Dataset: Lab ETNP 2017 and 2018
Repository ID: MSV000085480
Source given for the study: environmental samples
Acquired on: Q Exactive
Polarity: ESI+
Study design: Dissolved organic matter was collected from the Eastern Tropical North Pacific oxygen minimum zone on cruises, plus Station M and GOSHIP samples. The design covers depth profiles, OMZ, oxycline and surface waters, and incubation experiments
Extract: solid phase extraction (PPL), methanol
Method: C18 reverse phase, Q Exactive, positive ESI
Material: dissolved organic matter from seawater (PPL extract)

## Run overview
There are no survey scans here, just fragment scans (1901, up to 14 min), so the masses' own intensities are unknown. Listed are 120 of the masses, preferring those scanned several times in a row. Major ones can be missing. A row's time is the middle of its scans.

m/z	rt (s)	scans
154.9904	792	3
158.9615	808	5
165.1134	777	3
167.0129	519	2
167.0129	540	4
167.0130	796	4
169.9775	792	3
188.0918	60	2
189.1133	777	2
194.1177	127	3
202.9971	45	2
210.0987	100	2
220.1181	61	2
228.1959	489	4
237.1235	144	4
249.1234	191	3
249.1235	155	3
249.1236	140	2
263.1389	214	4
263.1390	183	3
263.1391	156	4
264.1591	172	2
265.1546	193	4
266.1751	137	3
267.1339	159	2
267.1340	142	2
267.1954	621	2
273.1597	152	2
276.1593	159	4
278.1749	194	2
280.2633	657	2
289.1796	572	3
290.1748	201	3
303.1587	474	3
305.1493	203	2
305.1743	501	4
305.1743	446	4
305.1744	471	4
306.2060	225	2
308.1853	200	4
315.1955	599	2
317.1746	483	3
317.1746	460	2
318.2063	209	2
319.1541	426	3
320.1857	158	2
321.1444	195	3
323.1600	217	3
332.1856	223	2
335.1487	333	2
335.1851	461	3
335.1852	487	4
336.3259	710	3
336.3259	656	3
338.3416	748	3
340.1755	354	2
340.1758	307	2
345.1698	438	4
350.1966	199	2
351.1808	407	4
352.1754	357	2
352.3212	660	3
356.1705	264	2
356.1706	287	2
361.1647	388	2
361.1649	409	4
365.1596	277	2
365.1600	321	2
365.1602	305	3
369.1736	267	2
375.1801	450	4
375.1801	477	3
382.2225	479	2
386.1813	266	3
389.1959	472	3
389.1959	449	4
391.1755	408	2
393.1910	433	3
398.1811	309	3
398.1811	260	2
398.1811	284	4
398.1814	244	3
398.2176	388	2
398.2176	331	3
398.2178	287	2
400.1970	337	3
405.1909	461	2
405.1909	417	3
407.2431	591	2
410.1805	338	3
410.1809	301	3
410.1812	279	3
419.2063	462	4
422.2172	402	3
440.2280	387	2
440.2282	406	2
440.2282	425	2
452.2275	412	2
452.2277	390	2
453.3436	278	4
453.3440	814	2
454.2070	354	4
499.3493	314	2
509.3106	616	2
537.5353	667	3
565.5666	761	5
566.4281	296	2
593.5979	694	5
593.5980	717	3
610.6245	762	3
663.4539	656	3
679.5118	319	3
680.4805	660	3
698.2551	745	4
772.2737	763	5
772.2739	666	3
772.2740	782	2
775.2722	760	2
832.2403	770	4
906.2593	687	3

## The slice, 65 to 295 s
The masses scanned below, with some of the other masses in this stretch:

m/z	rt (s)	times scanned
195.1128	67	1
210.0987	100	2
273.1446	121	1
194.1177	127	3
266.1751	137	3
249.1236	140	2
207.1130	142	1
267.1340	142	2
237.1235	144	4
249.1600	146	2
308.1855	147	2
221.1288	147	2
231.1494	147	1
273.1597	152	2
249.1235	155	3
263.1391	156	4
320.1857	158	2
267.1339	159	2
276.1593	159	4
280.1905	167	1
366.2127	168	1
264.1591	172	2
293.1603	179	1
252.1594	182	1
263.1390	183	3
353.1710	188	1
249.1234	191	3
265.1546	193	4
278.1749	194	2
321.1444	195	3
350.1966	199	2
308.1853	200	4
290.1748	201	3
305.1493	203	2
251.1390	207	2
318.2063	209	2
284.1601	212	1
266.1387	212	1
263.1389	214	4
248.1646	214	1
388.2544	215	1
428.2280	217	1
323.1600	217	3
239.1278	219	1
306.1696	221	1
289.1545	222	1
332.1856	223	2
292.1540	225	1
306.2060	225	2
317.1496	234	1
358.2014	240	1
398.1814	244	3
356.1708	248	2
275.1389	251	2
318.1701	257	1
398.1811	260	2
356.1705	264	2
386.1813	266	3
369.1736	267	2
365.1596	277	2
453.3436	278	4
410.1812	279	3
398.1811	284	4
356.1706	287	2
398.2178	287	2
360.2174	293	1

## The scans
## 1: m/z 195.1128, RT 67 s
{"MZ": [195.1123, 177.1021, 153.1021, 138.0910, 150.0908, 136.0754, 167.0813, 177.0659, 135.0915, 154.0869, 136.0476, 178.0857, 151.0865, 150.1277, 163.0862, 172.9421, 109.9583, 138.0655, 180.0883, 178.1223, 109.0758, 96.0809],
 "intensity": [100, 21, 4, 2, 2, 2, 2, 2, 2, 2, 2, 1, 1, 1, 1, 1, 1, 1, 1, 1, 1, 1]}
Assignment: Ion formula C10H15N2O2+; adduct and structure open. Confidence 0.99.
Chance of each structure for C10H14N2O2 [M+H]+:
Laccarin, CC(O)=C1C(O)=NC2C1=NCCC2C: 12%
not listed: 88%

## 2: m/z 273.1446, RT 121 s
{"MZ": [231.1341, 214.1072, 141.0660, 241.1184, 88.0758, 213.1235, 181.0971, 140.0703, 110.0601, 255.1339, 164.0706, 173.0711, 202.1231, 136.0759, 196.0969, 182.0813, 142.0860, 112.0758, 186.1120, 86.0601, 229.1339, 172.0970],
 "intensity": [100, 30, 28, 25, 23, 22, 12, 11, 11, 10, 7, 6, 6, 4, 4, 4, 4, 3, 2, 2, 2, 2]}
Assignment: Ion formula C12H21N2O5+; adduct and structure open. Confidence 0.99.

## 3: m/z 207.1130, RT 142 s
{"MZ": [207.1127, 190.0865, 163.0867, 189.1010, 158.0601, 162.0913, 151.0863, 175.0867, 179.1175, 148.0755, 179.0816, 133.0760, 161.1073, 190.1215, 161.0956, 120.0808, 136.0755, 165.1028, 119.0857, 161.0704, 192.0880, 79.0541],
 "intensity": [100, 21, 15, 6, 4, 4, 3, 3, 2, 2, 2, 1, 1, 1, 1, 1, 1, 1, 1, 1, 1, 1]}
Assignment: Ion formula C11H15N2O2+; adduct and structure open. Confidence 0.99.

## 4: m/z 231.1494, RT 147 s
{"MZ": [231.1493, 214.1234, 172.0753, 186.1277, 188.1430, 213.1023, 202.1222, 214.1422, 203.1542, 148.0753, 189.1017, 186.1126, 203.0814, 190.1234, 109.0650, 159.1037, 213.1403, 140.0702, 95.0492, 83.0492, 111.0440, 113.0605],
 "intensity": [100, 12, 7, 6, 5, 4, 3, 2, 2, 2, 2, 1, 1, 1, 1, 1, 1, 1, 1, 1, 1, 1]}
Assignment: Ion formula C14H19N2O+; adduct and structure open. Confidence 0.97.

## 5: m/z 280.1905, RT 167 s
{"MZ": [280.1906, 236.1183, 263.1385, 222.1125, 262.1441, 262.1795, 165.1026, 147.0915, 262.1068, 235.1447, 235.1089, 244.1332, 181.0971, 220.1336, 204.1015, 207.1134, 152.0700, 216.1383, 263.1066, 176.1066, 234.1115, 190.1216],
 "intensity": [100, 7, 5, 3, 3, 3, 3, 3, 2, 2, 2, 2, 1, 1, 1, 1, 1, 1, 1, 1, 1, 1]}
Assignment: Neutral losses: H2O to 262.1795. Tentative composition C16H26NO3+. This spectrum alone may not be enough to confirm it.

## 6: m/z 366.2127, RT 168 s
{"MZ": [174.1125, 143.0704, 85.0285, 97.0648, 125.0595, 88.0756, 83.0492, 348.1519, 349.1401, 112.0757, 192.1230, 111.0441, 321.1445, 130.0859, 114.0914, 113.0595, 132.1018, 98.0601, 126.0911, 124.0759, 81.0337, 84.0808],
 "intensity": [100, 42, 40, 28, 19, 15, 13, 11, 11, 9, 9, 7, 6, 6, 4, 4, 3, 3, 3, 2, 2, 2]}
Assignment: Likely formula C16H31NO8 ([M+H]+, ion C16H32NO8+). Confidence 0.92.
Chance of each structure for C16H31NO8 [M+H]+:
COC1C(OC2C(C)OC(O)C(O)C2N(C)C)OC(C)C(O)C1OC (in silico): 7%
COC1C(O)OC(C)C(OC2OC(C)C(O)C(N(C)C)C2O)C1OC (in silico): 5%
COC1C(C)OC(OC2C(C)OC(O)C(O)C2N(C)C)C(OC)C1O: 4%
not listed: 84%

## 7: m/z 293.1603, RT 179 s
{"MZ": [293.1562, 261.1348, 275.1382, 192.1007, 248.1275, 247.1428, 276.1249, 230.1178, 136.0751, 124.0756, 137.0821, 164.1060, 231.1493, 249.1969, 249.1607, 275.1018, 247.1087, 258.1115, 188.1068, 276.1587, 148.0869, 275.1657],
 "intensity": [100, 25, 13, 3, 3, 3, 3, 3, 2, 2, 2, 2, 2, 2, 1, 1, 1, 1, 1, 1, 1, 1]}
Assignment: Neutral losses: CH4O to 261.1348. By mass alone: 137.0821 C6H9N4+, 124.0756 C7H10NO+. No confident formula. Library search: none.

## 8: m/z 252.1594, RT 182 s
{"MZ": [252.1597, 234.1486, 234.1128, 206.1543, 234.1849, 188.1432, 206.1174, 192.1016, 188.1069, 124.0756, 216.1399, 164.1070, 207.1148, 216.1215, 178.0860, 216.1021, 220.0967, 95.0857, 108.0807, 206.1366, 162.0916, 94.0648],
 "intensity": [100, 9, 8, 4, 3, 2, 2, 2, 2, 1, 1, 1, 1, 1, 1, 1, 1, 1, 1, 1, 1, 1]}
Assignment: Ion formula C14H22NO3+; adduct and structure open. Confidence 0.99.

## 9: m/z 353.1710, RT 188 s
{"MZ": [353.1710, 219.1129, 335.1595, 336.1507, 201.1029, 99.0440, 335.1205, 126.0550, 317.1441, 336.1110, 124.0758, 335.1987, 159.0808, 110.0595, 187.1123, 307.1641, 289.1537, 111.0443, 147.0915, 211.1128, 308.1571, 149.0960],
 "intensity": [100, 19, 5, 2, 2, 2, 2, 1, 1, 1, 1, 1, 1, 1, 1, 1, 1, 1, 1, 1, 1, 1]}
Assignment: Likely formula C17H24N2O6 ([M+H]+, ion C17H25N2O6+). Confidence 0.80.

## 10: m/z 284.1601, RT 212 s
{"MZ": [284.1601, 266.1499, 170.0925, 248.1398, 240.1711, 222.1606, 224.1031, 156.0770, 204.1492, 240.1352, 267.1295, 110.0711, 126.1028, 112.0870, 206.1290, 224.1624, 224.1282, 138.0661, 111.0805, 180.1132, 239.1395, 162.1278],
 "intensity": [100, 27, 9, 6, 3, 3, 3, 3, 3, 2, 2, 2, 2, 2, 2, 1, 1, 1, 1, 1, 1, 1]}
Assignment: Tentative composition C13H22N3O4+. Confidence 0.85.

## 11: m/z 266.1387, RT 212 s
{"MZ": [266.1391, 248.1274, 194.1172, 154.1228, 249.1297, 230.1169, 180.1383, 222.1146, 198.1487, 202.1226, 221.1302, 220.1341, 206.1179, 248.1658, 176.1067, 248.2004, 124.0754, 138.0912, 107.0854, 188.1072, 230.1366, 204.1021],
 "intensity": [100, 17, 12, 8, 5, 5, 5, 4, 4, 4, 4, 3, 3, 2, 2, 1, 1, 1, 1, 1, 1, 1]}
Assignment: Ion formula C14H20NO4+; adduct and structure open. Confidence 1.00.

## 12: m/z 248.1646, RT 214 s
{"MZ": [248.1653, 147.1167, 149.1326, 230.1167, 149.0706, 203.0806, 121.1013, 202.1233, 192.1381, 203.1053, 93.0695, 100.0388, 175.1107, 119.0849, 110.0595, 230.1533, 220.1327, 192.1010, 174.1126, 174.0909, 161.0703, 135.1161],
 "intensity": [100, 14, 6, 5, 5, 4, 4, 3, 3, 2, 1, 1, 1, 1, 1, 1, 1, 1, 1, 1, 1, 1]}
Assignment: Ion formula C15H22NO2+; adduct and structure open. Confidence 0.99.

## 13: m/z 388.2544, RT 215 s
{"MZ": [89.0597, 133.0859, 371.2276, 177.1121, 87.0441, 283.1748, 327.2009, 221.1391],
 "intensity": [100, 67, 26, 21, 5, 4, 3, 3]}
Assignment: Octaethylene glycol, OCCOCCOCCOCCOCCOCCOCCOCCO; C16H34O9, [M+NH4]+. No standard was run. Confidence 0.91.
Chance of each structure for C16H34O9 [M+NH4]+:
Octaethylene glycol, OCCOCCOCCOCCOCCOCCOCCOCCO: 91%
not listed: 9%

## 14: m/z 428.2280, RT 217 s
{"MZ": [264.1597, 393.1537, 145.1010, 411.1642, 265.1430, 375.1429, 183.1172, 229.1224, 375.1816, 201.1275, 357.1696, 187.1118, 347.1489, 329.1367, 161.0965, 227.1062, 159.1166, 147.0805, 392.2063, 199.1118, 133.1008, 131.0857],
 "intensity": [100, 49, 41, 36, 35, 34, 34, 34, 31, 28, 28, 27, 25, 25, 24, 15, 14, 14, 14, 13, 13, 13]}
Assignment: Neutral losses: 2 H2O to 392.2063. Tentative composition C21H34NO8+. Confidence 0.57.

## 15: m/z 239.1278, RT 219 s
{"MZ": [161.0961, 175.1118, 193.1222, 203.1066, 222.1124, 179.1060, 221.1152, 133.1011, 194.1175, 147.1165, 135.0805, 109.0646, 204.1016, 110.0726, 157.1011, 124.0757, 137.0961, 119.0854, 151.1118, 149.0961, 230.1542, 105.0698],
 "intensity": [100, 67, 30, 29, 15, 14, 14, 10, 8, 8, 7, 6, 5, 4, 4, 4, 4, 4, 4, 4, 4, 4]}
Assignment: Ion formula C13H19O4+; adduct and structure open. Confidence 1.00.

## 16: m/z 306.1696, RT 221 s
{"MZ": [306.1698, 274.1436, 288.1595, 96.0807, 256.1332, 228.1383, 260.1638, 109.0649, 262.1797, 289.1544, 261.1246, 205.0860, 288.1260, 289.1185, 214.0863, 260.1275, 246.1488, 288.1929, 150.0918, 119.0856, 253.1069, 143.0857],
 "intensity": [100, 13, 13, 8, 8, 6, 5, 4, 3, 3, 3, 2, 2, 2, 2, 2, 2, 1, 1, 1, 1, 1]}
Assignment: Likely formula C17H23NO4 ([M+H]+, ion C17H24NO4+). Confidence 0.87.

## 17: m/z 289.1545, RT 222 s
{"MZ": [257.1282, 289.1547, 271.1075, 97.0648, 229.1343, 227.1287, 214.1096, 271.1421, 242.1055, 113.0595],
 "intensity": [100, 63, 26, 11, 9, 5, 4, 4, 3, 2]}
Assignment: Ion formula C16H21N2O3+; adduct and structure open. Confidence 1.00.

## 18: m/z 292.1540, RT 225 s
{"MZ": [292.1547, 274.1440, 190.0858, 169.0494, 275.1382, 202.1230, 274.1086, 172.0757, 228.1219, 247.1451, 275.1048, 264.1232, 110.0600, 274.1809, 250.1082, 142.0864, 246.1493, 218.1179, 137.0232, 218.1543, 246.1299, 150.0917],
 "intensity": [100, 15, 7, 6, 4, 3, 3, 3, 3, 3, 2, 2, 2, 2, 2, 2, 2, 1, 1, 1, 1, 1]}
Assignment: Ion formula C16H22NO4+; adduct and structure open. Confidence 0.97.

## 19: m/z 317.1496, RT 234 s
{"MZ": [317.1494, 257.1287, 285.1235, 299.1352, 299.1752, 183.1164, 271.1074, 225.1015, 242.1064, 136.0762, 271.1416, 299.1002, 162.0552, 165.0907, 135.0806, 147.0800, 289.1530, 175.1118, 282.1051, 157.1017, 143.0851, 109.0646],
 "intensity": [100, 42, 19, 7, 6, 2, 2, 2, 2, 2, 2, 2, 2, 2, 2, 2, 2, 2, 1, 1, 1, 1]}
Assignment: Ion formula C17H21N2O4+; adduct and structure open. Confidence 0.99.

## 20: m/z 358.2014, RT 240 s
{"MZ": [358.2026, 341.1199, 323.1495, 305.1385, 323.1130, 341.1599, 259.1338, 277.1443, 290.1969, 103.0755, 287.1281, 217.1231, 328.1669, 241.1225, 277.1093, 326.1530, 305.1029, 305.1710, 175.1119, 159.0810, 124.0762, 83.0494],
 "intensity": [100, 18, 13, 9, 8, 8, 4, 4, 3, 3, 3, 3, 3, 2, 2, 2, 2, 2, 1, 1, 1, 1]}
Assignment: By mass alone: 124.0762 C7H10NO+, 103.0755 C5H11O2+, 83.0494 C5H7O+. No confident formula. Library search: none.

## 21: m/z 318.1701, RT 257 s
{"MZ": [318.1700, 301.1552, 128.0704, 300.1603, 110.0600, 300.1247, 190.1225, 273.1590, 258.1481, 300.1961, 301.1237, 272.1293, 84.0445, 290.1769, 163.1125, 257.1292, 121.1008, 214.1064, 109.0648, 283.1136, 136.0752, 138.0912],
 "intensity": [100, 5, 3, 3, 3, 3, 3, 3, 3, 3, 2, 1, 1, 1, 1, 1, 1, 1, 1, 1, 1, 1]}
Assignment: Neutral losses: H2O to 300.1603, C2H6O to 272.1293, C2H4O2 to 258.1481. Ion formula C18H24NO4+; adduct and structure open. Confidence 0.99.

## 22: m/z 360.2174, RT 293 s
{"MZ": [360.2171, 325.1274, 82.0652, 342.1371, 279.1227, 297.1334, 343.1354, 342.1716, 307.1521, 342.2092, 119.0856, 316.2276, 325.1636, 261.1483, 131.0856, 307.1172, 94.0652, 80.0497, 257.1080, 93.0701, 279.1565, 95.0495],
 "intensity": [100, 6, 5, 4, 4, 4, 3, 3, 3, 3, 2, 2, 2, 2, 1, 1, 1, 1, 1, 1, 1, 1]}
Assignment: Neutral losses: CO2 to 316.2276. Tentative composition C21H30NO4+.

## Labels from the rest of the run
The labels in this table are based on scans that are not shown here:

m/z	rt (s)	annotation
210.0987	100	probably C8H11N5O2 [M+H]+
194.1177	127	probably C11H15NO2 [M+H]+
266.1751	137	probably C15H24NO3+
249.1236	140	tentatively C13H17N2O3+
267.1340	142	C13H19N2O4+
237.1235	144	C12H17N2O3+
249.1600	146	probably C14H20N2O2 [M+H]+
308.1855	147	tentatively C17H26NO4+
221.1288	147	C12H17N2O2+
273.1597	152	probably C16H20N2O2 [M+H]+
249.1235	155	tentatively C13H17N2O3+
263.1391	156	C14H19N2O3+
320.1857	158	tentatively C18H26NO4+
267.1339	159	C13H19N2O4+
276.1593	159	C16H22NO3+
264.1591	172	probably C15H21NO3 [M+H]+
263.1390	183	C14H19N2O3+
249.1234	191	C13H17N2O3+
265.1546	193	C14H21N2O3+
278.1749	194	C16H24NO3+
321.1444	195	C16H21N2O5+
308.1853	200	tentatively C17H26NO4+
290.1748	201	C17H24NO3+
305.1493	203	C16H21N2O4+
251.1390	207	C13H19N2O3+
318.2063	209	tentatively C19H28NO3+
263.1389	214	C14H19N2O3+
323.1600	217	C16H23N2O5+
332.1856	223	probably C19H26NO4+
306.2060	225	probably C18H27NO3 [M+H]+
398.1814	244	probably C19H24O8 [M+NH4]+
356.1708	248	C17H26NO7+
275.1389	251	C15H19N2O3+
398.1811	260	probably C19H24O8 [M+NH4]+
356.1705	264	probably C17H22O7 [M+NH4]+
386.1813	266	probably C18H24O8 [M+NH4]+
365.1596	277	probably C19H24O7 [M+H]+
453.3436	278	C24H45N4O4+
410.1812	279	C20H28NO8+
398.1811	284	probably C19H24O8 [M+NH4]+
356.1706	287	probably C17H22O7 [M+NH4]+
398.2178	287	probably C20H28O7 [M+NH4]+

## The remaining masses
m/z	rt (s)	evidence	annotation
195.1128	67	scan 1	C10H15N2O2+
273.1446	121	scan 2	C12H21N2O5+
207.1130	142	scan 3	C11H15N2O2+
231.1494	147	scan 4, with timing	probably [M+H-H2O]+ of the molecule that gives 249.1600 (C14H20N2O2)
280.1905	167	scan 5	tentatively C16H26NO3+
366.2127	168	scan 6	probably C16H31NO8 [M+H]+
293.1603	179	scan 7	unknown
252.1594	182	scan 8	C14H22NO3+
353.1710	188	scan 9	probably C17H24N2O6 [M+H]+
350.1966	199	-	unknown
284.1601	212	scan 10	tentatively C13H22N3O4+
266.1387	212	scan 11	C14H20NO4+
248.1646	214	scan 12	C15H22NO2+
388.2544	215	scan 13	Octaethylene glycol, C16H34O9 [M+NH4]+, usually a lab contaminant
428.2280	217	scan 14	tentatively C21H34NO8+
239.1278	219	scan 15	C13H19O4+
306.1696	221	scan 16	probably C17H23NO4 [M+H]+
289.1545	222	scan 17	C16H21N2O3+
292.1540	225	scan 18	C16H22NO4+
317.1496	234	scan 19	C17H21N2O4+
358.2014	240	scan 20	unknown
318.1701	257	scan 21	C18H24NO4+
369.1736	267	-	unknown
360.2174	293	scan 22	tentatively C21H30NO4+

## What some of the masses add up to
- At 146 s, 2 masses probably come from one molecule, C14H20N2O2: 249.1600 [M+H]+ and 231.1494 [M+H-H2O]+.